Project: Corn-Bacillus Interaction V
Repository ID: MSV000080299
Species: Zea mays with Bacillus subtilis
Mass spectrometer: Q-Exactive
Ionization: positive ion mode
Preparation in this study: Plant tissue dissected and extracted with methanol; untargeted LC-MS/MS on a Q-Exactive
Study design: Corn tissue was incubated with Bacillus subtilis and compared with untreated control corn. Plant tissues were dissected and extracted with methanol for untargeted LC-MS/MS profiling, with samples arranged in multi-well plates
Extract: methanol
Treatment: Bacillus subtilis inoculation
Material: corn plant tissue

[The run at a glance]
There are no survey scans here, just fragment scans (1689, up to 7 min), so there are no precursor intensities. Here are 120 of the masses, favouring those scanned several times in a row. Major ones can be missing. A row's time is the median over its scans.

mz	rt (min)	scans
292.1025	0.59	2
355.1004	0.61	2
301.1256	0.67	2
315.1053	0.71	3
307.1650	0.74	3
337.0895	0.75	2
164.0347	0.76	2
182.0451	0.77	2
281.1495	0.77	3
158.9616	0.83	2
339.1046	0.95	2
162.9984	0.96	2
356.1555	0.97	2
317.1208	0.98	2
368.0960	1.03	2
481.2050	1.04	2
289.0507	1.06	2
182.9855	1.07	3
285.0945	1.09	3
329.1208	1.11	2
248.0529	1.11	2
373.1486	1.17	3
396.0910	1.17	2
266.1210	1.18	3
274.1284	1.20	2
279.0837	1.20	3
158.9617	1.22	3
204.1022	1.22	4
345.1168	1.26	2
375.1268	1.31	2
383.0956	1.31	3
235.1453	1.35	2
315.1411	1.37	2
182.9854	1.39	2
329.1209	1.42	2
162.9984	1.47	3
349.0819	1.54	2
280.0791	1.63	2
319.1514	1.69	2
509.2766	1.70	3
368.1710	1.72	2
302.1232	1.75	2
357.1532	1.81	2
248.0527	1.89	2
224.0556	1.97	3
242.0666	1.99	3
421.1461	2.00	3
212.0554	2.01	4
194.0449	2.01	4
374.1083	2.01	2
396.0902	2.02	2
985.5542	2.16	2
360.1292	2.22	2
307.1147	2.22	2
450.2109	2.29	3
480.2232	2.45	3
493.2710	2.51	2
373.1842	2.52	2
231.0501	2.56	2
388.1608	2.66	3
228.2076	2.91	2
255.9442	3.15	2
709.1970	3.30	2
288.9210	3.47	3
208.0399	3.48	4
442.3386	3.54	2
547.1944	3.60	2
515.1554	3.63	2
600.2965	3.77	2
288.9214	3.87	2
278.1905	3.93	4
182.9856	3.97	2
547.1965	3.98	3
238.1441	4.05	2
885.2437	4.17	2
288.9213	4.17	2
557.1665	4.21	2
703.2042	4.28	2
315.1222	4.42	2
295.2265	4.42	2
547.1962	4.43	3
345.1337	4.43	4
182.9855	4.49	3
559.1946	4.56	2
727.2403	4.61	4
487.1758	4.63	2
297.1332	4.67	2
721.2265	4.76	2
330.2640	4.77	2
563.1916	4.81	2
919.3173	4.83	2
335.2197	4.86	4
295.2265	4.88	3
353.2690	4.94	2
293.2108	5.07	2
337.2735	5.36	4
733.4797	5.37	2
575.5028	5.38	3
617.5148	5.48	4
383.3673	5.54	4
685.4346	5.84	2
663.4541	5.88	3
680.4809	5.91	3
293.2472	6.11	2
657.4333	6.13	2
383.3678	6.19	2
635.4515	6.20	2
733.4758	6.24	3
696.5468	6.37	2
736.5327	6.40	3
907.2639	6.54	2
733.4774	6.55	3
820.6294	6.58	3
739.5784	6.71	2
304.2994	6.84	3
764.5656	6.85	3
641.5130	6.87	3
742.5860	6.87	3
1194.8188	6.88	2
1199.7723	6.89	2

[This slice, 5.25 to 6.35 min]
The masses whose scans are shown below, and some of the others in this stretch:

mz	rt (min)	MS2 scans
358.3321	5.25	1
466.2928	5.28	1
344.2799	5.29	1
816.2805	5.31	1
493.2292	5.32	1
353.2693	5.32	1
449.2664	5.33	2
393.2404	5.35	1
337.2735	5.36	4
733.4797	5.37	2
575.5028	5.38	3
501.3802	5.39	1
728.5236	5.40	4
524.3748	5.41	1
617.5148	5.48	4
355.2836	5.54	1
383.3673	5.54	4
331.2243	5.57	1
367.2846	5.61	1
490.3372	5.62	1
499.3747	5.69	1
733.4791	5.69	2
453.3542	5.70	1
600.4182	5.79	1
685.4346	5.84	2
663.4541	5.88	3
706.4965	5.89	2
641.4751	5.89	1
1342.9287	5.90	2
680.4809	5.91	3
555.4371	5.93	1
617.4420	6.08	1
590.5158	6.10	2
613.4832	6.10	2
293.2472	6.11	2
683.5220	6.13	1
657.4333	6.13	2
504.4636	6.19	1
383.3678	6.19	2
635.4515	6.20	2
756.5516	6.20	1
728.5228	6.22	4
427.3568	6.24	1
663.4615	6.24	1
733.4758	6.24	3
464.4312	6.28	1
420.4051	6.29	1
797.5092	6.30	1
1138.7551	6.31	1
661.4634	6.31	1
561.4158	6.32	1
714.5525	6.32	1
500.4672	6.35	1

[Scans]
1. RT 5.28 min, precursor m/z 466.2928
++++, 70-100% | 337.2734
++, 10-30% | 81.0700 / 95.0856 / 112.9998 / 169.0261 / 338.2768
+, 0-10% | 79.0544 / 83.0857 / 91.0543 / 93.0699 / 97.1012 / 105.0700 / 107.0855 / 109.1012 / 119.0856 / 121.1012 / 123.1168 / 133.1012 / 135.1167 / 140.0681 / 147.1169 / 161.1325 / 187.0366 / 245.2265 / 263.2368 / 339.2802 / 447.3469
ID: Tentatively CCCCCC=CCC=CCCCCCCCC(=O)OCC(O)COP(=O)(O)OC or a related isomer (C22H41O7P, [M+NH4]+). Estimated probability 0.52. Class: Glycerophospholipids.
Annotated peaks:
  337.2734 C21H37O3+
  263.2368 C18H31O+
  169.0261 C4H10O5P+
  123.1168 C9H15+
  112.9998 CH6O4P+
  109.1012 C8H13+
  107.0855 C8H11+
  97.1012 C7H13+
  95.0856 C7H11+
  93.0699 C7H9+
  83.0857 C6H11+
  81.0700 C6H9+

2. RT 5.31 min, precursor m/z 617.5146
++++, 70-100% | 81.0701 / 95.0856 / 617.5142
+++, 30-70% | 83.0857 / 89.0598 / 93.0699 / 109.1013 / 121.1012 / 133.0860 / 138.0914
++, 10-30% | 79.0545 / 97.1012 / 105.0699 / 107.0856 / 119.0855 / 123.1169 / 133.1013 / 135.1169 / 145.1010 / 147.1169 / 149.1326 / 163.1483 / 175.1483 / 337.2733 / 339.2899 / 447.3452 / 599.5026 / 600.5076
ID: Tentative composition C39H69O5+. Estimated probability 0.70.
Annotated peaks:
  617.5142 C39H69O5+ (precursor)
  599.5026 C39H67O4+
  447.3452 C28H47O4+
  339.2899 C21H39O3+
  337.2733 C21H37O3+
  175.1483 C13H19+
  163.1483 C12H19+
  149.1326 C11H17+
  147.1169 C11H15+
  145.1010 C11H13+
  135.1169 C10H15+
  133.1013 C10H13+
  123.1169 C9H15+
  121.1012 C9H13+
  119.0855 C9H11+
  109.1013 C8H13+
  107.0856 C8H11+
  105.0699 C8H9+
  97.1012 C7H13+
  95.0856 C7H11+
  93.0699 C7H9+
  83.0857 C6H11+
  81.0701 C6H9+
  79.0545 C6H7+

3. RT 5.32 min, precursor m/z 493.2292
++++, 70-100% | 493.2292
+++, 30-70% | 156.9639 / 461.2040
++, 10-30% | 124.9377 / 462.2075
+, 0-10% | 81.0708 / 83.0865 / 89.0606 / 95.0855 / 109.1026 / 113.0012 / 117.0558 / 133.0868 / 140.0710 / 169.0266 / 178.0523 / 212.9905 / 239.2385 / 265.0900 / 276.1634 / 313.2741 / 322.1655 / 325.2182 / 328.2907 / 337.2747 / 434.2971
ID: Comes out with scan 1, and together they fit one molecule, C22H41O7P, as [M+NH4]+ there and [M+2Na-H]+ here. Without that clue: Precursor loses CH4O to 461.2040. Low-mass fragments fit 95.0855 C7H11+.

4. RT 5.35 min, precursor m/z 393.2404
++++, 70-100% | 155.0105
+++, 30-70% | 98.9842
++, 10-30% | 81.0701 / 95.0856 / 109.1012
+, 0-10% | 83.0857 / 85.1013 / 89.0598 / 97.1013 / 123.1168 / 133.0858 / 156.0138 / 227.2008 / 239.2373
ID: The ion is C19H38O6P+. Estimated probability 0.99.
Annotated peaks:
  239.2373 C16H31O+
  227.2008 C14H27O2+
  155.0105 C3H8O5P+
  123.1168 C9H15+
  109.1012 C8H13+
  98.9842 H4O4P+
  97.1013 C7H13+
  95.0856 C7H11+
  85.1013 C6H13+
  83.0857 C6H11+
  81.0701 C6H9+

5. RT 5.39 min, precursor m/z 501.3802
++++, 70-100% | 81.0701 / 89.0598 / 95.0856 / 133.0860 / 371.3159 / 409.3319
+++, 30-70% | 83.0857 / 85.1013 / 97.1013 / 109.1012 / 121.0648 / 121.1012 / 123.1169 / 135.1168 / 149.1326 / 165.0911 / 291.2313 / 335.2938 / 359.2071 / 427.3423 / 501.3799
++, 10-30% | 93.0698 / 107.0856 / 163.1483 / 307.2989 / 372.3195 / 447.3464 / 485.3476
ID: Formula candidates: C28H53O7+, score 0.84. The first would be C28H52O7 as [M+H]+. Assuming C28H53O7+: assigned product ions: 485.3476 C27H49O7+, 447.3464 C28H47O4+, 427.3423 C25H47O5+, 409.3319 C25H45O4+, 371.3159 C22H43O4+, 359.2071 C18H31O7+, 335.2938 C22H39O2+, 307.2989 C21H39O+, 165.0911 C10H13O2+, 163.1483 C12H19+, 149.1326 C11H17+, 135.1168 C10H15+, 123.1169 C9H15+, 121.1012 C9H13+, 121.0648 C8H9O+, 109.1012 C8H13+, 107.0856 C8H11+, 97.1013 C7H13+, 95.0856 C7H11+, 93.0698 C7H9+, 85.1013 C6H13+, 83.0857 C6H11+, 81.0701 C6H9+.

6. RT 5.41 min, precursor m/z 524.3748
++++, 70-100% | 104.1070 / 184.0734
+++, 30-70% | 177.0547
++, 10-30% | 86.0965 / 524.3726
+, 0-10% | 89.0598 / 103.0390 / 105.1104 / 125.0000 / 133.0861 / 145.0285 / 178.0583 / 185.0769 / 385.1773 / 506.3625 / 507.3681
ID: Level 3: C26H54NO7P | [M+H]+ | LPC 18:0 or isomer.
Annotated peaks:
  524.3726 C26H55NO7P+ (precursor)
  506.3625 C26H53NO6P+
  184.0734 C5H15NO4P+
  125.0000 C2H6O4P+
  104.1070 C5H14NO+
  86.0965 C5H12N+

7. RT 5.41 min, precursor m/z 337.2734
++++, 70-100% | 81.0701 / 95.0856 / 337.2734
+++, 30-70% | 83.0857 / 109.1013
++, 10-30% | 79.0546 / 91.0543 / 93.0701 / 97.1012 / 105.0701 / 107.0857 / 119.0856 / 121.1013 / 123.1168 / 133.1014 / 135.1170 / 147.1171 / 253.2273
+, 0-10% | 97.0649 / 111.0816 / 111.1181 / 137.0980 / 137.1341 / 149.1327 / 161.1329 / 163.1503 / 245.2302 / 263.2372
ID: A weak lead: MG 18:2, C21H38O4, [M+H-H2O]+. Estimated probability 0.58.
Annotated peaks:
  337.2734 C21H37O3+ (precursor)
  263.2372 C18H31O+
  161.1329 C12H17+
  149.1327 C11H17+
  147.1171 C11H15+
  135.1170 C10H15+
  133.1014 C10H13+
  123.1168 C9H15+
  121.1013 C9H13+
  119.0856 C9H11+
  109.1013 C8H13+
  107.0857 C8H11+
  105.0701 C8H9+
  97.1012 C7H13+
  97.0649 C6H9O+
  95.0856 C7H11+
  93.0701 C7H9+
  91.0543 C7H7+
  83.0857 C6H11+
  81.0701 C6H9+
  79.0546 C6H7+

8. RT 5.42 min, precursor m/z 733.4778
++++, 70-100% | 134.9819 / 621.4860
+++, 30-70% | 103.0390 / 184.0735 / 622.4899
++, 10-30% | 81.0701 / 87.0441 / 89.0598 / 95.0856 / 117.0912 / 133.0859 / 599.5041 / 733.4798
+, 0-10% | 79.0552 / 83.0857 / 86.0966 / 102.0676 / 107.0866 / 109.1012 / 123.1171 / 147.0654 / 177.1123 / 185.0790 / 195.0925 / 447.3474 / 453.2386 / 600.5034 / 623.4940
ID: Low-mass fragments fit 123.1171 C9H15+, 117.0912 C6H13O2+, 109.1012 C8H13+, 103.0390 C4H7O3+, 95.0856 C7H11+, 89.0598 C4H9O2+, 87.0441 C4H7O2+, 86.0966 C5H12N+, 83.0857 C6H11+, 81.0701 C6H9+.

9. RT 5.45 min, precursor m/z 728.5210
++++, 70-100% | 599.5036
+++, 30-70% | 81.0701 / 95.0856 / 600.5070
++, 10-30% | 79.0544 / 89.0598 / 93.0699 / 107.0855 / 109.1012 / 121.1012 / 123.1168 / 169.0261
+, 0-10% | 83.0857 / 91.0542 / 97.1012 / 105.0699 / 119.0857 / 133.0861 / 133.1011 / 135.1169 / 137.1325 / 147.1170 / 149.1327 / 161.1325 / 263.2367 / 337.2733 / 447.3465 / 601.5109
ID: [M+NH4]+ of C40H71O8P; probably CCCCCC=CCC=CCCCCCCCC(=O)OCC(COP(=O)(O)OC)OC(=O)CCCCCCCC=CCC=CCCCCC or a near isomer. Estimated probability 0.72.
Annotated peaks:
  599.5036 C39H67O4+
  447.3465 C28H47O4+
  337.2733 C21H37O3+
  263.2367 C18H31O+
  169.0261 C4H10O5P+
  161.1325 C12H17+
  149.1327 C11H17+
  147.1170 C11H15+
  137.1325 C10H17+
  135.1169 C10H15+
  133.1011 C10H13+
  123.1168 C9H15+
  121.1012 C9H13+
  119.0857 C9H11+
  109.1012 C8H13+
  107.0855 C8H11+
  105.0699 C8H9+
  97.1012 C7H13+
  95.0856 C7H11+
  93.0699 C7H9+
  91.0542 C7H7+
  83.0857 C6H11+
  81.0701 C6H9+
  79.0544 C6H7+

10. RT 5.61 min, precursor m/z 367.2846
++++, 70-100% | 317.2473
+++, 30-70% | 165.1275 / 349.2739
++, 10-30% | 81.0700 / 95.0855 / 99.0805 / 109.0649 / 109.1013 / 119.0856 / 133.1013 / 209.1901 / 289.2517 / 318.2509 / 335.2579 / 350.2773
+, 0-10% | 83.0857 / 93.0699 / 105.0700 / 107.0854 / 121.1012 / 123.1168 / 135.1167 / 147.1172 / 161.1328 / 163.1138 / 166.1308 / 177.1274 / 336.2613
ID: The ion is C22H39O4+. Estimated probability 0.99.
Annotated peaks:
  349.2739 C22H37O3+
  335.2579 C21H35O3+
  317.2473 C21H33O2+
  289.2517 C20H33O+
  209.1901 C14H25O+
  177.1274 C12H17O+
  165.1275 C11H17O+
  161.1328 C12H17+
  147.1172 C11H15+
  135.1167 C10H15+
  133.1013 C10H13+
  123.1168 C9H15+
  121.1012 C9H13+
  119.0856 C9H11+
  109.1013 C8H13+
  109.0649 C7H9O+
  107.0854 C8H11+
  105.0700 C8H9+
  99.0805 C6H11O+
  95.0855 C7H11+
  93.0699 C7H9+
  83.0857 C6H11+
  81.0700 C6H9+

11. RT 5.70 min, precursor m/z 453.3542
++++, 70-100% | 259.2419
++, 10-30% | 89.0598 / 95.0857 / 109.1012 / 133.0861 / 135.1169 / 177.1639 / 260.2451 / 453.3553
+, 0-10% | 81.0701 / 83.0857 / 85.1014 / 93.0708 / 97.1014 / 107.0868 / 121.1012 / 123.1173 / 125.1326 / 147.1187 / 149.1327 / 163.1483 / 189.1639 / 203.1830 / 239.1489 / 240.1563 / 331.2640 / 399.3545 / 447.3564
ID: Low-mass fragments fit 163.1483 C12H19+, 149.1327 C11H17+, 135.1169 C10H15+, 133.0861 C6H13O3+, 125.1326 C9H17+, 123.1173 C9H15+, 121.1012 C9H13+, 109.1012 C8H13+, 95.0857 C7H11+, 89.0598 C4H9O2+, 83.0857 C6H11+, 81.0701 C6H9+.

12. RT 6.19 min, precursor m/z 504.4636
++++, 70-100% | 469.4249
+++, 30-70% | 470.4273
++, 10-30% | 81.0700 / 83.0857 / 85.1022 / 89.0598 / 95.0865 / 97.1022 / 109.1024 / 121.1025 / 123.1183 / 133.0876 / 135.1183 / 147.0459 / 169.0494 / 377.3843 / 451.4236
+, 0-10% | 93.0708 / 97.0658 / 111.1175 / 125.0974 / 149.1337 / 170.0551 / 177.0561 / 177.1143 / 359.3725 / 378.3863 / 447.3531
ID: Likely the lipid MG 26:0;O (C29H58O5, [M+NH4]+). Estimated probability 0.75.
Annotated peaks:
  469.4249 C29H57O4+
  111.1175 C8H15+
  97.1022 C7H13+
  97.0658 C6H9O+
  95.0865 C7H11+
  93.0708 C7H9+
  85.1022 C6H13+
  83.0857 C6H11+
  81.0700 C6H9+

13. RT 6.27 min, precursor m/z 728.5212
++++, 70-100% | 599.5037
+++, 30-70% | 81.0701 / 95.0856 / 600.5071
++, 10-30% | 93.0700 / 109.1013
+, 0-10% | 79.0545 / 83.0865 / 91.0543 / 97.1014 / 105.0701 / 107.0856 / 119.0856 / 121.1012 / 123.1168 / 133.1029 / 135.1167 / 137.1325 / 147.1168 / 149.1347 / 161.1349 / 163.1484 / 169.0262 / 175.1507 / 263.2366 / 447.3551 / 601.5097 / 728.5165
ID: Tentative composition C40H75NO8P+. Estimated probability 0.79.
Annotated peaks:
  728.5165 C40H75NO8P+ (precursor)
  599.5037 C39H67O4+
  263.2366 C18H31O+
  169.0262 C4H10O5P+
  147.1168 C11H15+
  135.1167 C10H15+
  123.1168 C9H15+
  121.1012 C9H13+
  119.0856 C9H11+
  109.1013 C8H13+
  107.0856 C8H11+
  97.1014 C7H13+
  95.0856 C7H11+
  93.0700 C7H9+
  91.0543 C7H7+
  83.0865 C6H11+
  81.0701 C6H9+
  79.0545 C6H7+

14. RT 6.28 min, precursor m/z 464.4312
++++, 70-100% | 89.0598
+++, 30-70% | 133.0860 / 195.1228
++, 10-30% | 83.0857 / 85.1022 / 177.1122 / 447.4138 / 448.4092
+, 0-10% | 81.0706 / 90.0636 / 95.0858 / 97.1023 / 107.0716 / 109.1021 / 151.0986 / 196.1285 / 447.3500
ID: Tentatively 2-[2-[2-(2-octadecoxyethoxy)ethoxy]ethoxy]ethanol, CCCCCCCCCCCCCCCCCCOCCOCCOCCOCCO or a related isomer (C26H54O5, [M+NH4]+). Estimated probability 0.66.
Annotated peaks:
  195.1228 C8H19O5+
  85.1022 C6H13+
  83.0857 C6H11+

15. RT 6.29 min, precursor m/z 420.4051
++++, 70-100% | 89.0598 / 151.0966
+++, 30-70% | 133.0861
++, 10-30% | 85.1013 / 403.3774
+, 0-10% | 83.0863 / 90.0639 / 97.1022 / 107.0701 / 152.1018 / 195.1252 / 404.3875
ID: Tentatively 2-[2-(2-octadecoxyethoxy)ethoxy]ethanol, CCCCCCCCCCCCCCCCCCOCCOCCOCCO or a related isomer (C24H50O4, [M+NH4]+). Estimated probability 0.66.
Annotated peaks:
  403.3774 C24H51O4+
  151.0966 C6H15O4+
  107.0701 C4H11O3+
  97.1022 C7H13+
  85.1013 C6H13+

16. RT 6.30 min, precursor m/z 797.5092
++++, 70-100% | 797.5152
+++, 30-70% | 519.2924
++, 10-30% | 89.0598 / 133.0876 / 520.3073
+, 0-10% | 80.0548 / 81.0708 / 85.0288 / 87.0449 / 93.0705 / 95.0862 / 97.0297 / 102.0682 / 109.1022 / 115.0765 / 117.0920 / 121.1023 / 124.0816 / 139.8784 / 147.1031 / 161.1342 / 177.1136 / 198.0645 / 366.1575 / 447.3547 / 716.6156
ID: Low-mass fragments fit 95.0862 C7H11+, 93.0705 C7H9+, 89.0598 C4H9O2+, 87.0449 C4H7O2+, 81.0708 C6H9+.

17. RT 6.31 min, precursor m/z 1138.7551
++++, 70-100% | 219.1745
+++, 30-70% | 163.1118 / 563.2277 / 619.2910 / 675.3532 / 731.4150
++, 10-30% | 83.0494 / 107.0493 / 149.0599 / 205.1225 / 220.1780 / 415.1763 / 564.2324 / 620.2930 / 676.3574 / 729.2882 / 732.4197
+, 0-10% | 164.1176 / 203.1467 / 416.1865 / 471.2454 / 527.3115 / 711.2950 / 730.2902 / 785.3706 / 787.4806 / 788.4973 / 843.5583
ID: Tentative composition C69H104NO12+. Estimated probability 0.55.
Annotated peaks:
  788.4973 C44H70NO11+
  787.4806 C48H67O9+
  731.4150 C44H59O9+
  729.2882 C41H45O12+
  675.3532 C40H51O9+
  471.2454 C20H39O12+
  415.1763 C23H27O7+
  219.1745 C15H23O+
  205.1225 C13H17O2+
  163.1118 C11H15O+
  149.0599 C9H9O2+
  107.0493 C7H7O+
  83.0494 C5H7O+
Candidates for C69H100O12 [M+NH4]+, with the chance of each:
  CC(C)(C)c1cc(CCC(=O)OC(OC(=O)CCc2cc(C(C)(C)C)c(O)c(C(C)(C)C)c2)(OC(=O)CCc2cc(C(C)(C)C)c(O)c(C(C)(C)C)c2)OC(=O)CCc2cc(C(C)(C)C)c(O)c(C(C)(C)C)c2)cc(C(C)(C)C)c1O: 0.11
  CC(C)(C)c1cc(CCC(=O)OCC(COC(=O)CCc2cc(C(C)(C)C)c(O)c(C(C)(C)C)c2)(COC(=O)CCc2cc(C(C)(C)C)c(O)c(C(C)(C)C)c2)COC(=O)CCc2cc(C(C)(C)C)c(O)c(C(C)(C)C)c2)ccc1O: 0.09
  something else: 0.80

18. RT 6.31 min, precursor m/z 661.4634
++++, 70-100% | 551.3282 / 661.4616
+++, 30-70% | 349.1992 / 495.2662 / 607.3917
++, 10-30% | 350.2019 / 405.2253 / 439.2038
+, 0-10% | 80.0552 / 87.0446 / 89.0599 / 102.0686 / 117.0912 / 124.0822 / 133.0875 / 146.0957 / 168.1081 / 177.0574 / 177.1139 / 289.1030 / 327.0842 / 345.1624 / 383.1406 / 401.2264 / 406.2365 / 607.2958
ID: Tentative composition C37H66NaO8+. Much of the strong signal is not assigned to this ion.

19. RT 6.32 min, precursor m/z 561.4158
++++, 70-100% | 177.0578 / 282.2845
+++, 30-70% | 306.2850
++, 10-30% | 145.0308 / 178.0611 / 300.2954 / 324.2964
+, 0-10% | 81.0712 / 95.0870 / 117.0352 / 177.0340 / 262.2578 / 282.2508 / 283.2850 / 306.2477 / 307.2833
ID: Tentative composition C34H57O6+. This scan alone may not settle the call. Much of the strong signal is not assigned to this ion.

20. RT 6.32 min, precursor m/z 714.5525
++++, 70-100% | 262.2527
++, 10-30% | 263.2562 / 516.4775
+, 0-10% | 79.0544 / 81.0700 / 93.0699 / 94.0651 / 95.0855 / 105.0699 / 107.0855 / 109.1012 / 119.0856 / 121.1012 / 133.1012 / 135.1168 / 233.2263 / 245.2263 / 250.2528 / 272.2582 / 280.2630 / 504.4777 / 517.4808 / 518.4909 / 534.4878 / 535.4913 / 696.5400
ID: A weak lead: HexCer 34:2;O3, C40H75NO9, [M+H]+. Estimated probability 0.52.
Annotated peaks:
  534.4878 C34H64NO3+
  516.4775 C34H62NO2+
  280.2630 C18H34NO+
  262.2527 C18H32N+
  250.2528 C17H32N+
  245.2263 C18H29+
  121.1012 C9H13+
  94.0651 C6H8N+

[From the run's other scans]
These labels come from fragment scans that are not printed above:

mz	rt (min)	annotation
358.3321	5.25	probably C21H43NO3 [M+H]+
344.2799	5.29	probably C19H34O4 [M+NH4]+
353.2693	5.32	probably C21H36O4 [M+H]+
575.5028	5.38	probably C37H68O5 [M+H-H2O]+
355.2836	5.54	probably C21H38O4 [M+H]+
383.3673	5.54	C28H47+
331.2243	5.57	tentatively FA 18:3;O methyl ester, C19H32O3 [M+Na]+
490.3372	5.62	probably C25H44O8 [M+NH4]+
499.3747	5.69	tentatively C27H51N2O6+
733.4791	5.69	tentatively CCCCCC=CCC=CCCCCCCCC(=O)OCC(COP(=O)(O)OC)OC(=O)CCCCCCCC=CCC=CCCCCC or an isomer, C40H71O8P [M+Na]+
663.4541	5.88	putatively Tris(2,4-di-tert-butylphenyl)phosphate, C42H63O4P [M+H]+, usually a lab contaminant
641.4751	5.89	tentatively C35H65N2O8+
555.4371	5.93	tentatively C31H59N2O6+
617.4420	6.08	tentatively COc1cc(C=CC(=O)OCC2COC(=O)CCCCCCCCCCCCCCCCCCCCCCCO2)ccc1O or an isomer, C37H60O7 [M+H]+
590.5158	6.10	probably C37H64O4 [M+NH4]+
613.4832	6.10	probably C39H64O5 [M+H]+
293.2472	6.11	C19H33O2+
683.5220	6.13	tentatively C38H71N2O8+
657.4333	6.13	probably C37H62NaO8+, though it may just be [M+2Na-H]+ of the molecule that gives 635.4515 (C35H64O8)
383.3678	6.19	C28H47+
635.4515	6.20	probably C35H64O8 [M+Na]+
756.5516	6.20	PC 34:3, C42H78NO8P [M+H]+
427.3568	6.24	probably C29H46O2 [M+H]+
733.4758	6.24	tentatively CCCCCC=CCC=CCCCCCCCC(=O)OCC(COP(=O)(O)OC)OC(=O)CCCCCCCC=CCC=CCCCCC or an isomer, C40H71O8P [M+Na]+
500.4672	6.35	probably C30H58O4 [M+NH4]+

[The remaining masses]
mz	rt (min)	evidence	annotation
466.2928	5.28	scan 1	tentatively CCCCCC=CCC=CCCCCCCCC(=O)OCC(O)COP(=O)(O)OC or an isomer, C22H41O7P [M+NH4]+
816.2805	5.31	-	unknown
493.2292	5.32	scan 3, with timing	probably [M+2Na-H]+ of the molecule that gives 466.2928 (tentatively CCCCCC=CCC=CCCCCCCCC(=O)OCC(O)COP(=O)(O)OC or an isomer)
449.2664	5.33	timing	probably [M+H]+ of the molecule that gives 466.2928 (tentatively CCCCCC=CCC=CCCCCCCCC(=O)OCC(O)COP(=O)(O)OC or an isomer)
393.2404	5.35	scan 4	C19H38O6P+
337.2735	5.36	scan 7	tentatively MG 18:2, C21H38O4 [M+H-H2O]+
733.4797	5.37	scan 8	unknown
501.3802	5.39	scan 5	unknown
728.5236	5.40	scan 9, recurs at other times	likely CCCCCC=CCC=CCCCCCCCC(=O)OCC(COP(=O)(O)OC)OC(=O)CCCCCCCC=CCC=CCCCCC or an isomer, C40H71O8P [M+NH4]+ (perhaps background, or a peak's tail)
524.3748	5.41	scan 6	tentatively LPC 18:0 or an isomer, C26H54NO7P [M+H]+
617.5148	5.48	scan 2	tentatively C39H69O5+
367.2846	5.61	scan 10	C22H39O4+
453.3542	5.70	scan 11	unknown
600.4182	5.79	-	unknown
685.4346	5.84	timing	probably [M+Na]+ of the molecule that gives 663.4541 (putatively Tris(2,4-di-tert-butylphenyl)phosphate), usually a lab contaminant
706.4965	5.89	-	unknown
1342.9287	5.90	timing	probably [2M+NH4]+ of the molecule that gives 663.4541 (putatively Tris(2,4-di-tert-butylphenyl)phosphate), usually a lab contaminant
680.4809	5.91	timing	probably [M+NH4]+ of the molecule that gives 663.4541 (putatively Tris(2,4-di-tert-butylphenyl)phosphate), usually a lab contaminant
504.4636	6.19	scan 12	likely MG 26:0;O, C29H58O5 [M+NH4]+
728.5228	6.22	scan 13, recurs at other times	tentatively C40H75NO8P+ (perhaps background, or a peak's tail)
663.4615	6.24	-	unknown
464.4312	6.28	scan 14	tentatively 2-[2-[2-(2-octadecoxyethoxy)ethoxy]ethoxy]ethanol or an isomer, C26H54O5 [M+NH4]+, usually a lab contaminant
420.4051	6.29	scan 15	tentatively 2-[2-(2-octadecoxyethoxy)ethoxy]ethanol or an isomer, C24H50O4 [M+NH4]+, usually a lab contaminant
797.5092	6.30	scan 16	unknown
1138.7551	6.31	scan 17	tentatively C69H104NO12+
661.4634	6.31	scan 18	tentatively C37H66NaO8+ (the spectrum may be mixed)
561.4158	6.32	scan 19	tentatively C34H57O6+ (the spectrum may be mixed)
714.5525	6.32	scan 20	tentatively HexCer 34:2;O3, C40H75NO9 [M+H]+

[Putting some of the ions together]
- At 5.28 min, 3 masses probably come from one molecule, tentatively CCCCCC=CCC=CCCCCCCCC(=O)OCC(O)COP(=O)(O)OC or an isomer (C22H41O7P): 466.2928 [M+NH4]+, 449.2664 [M+H]+ and 493.2292 [M+2Na-H]+.
- At 5.88 min, 4 masses probably come from one molecule, putatively Tris(2,4-di-tert-butylphenyl)phosphate (C42H63O4P), usually a lab contaminant: 663.4541 [M+H]+, 685.4346 [M+Na]+, 680.4809 [M+NH4]+ and 1342.9287 [2M+NH4]+.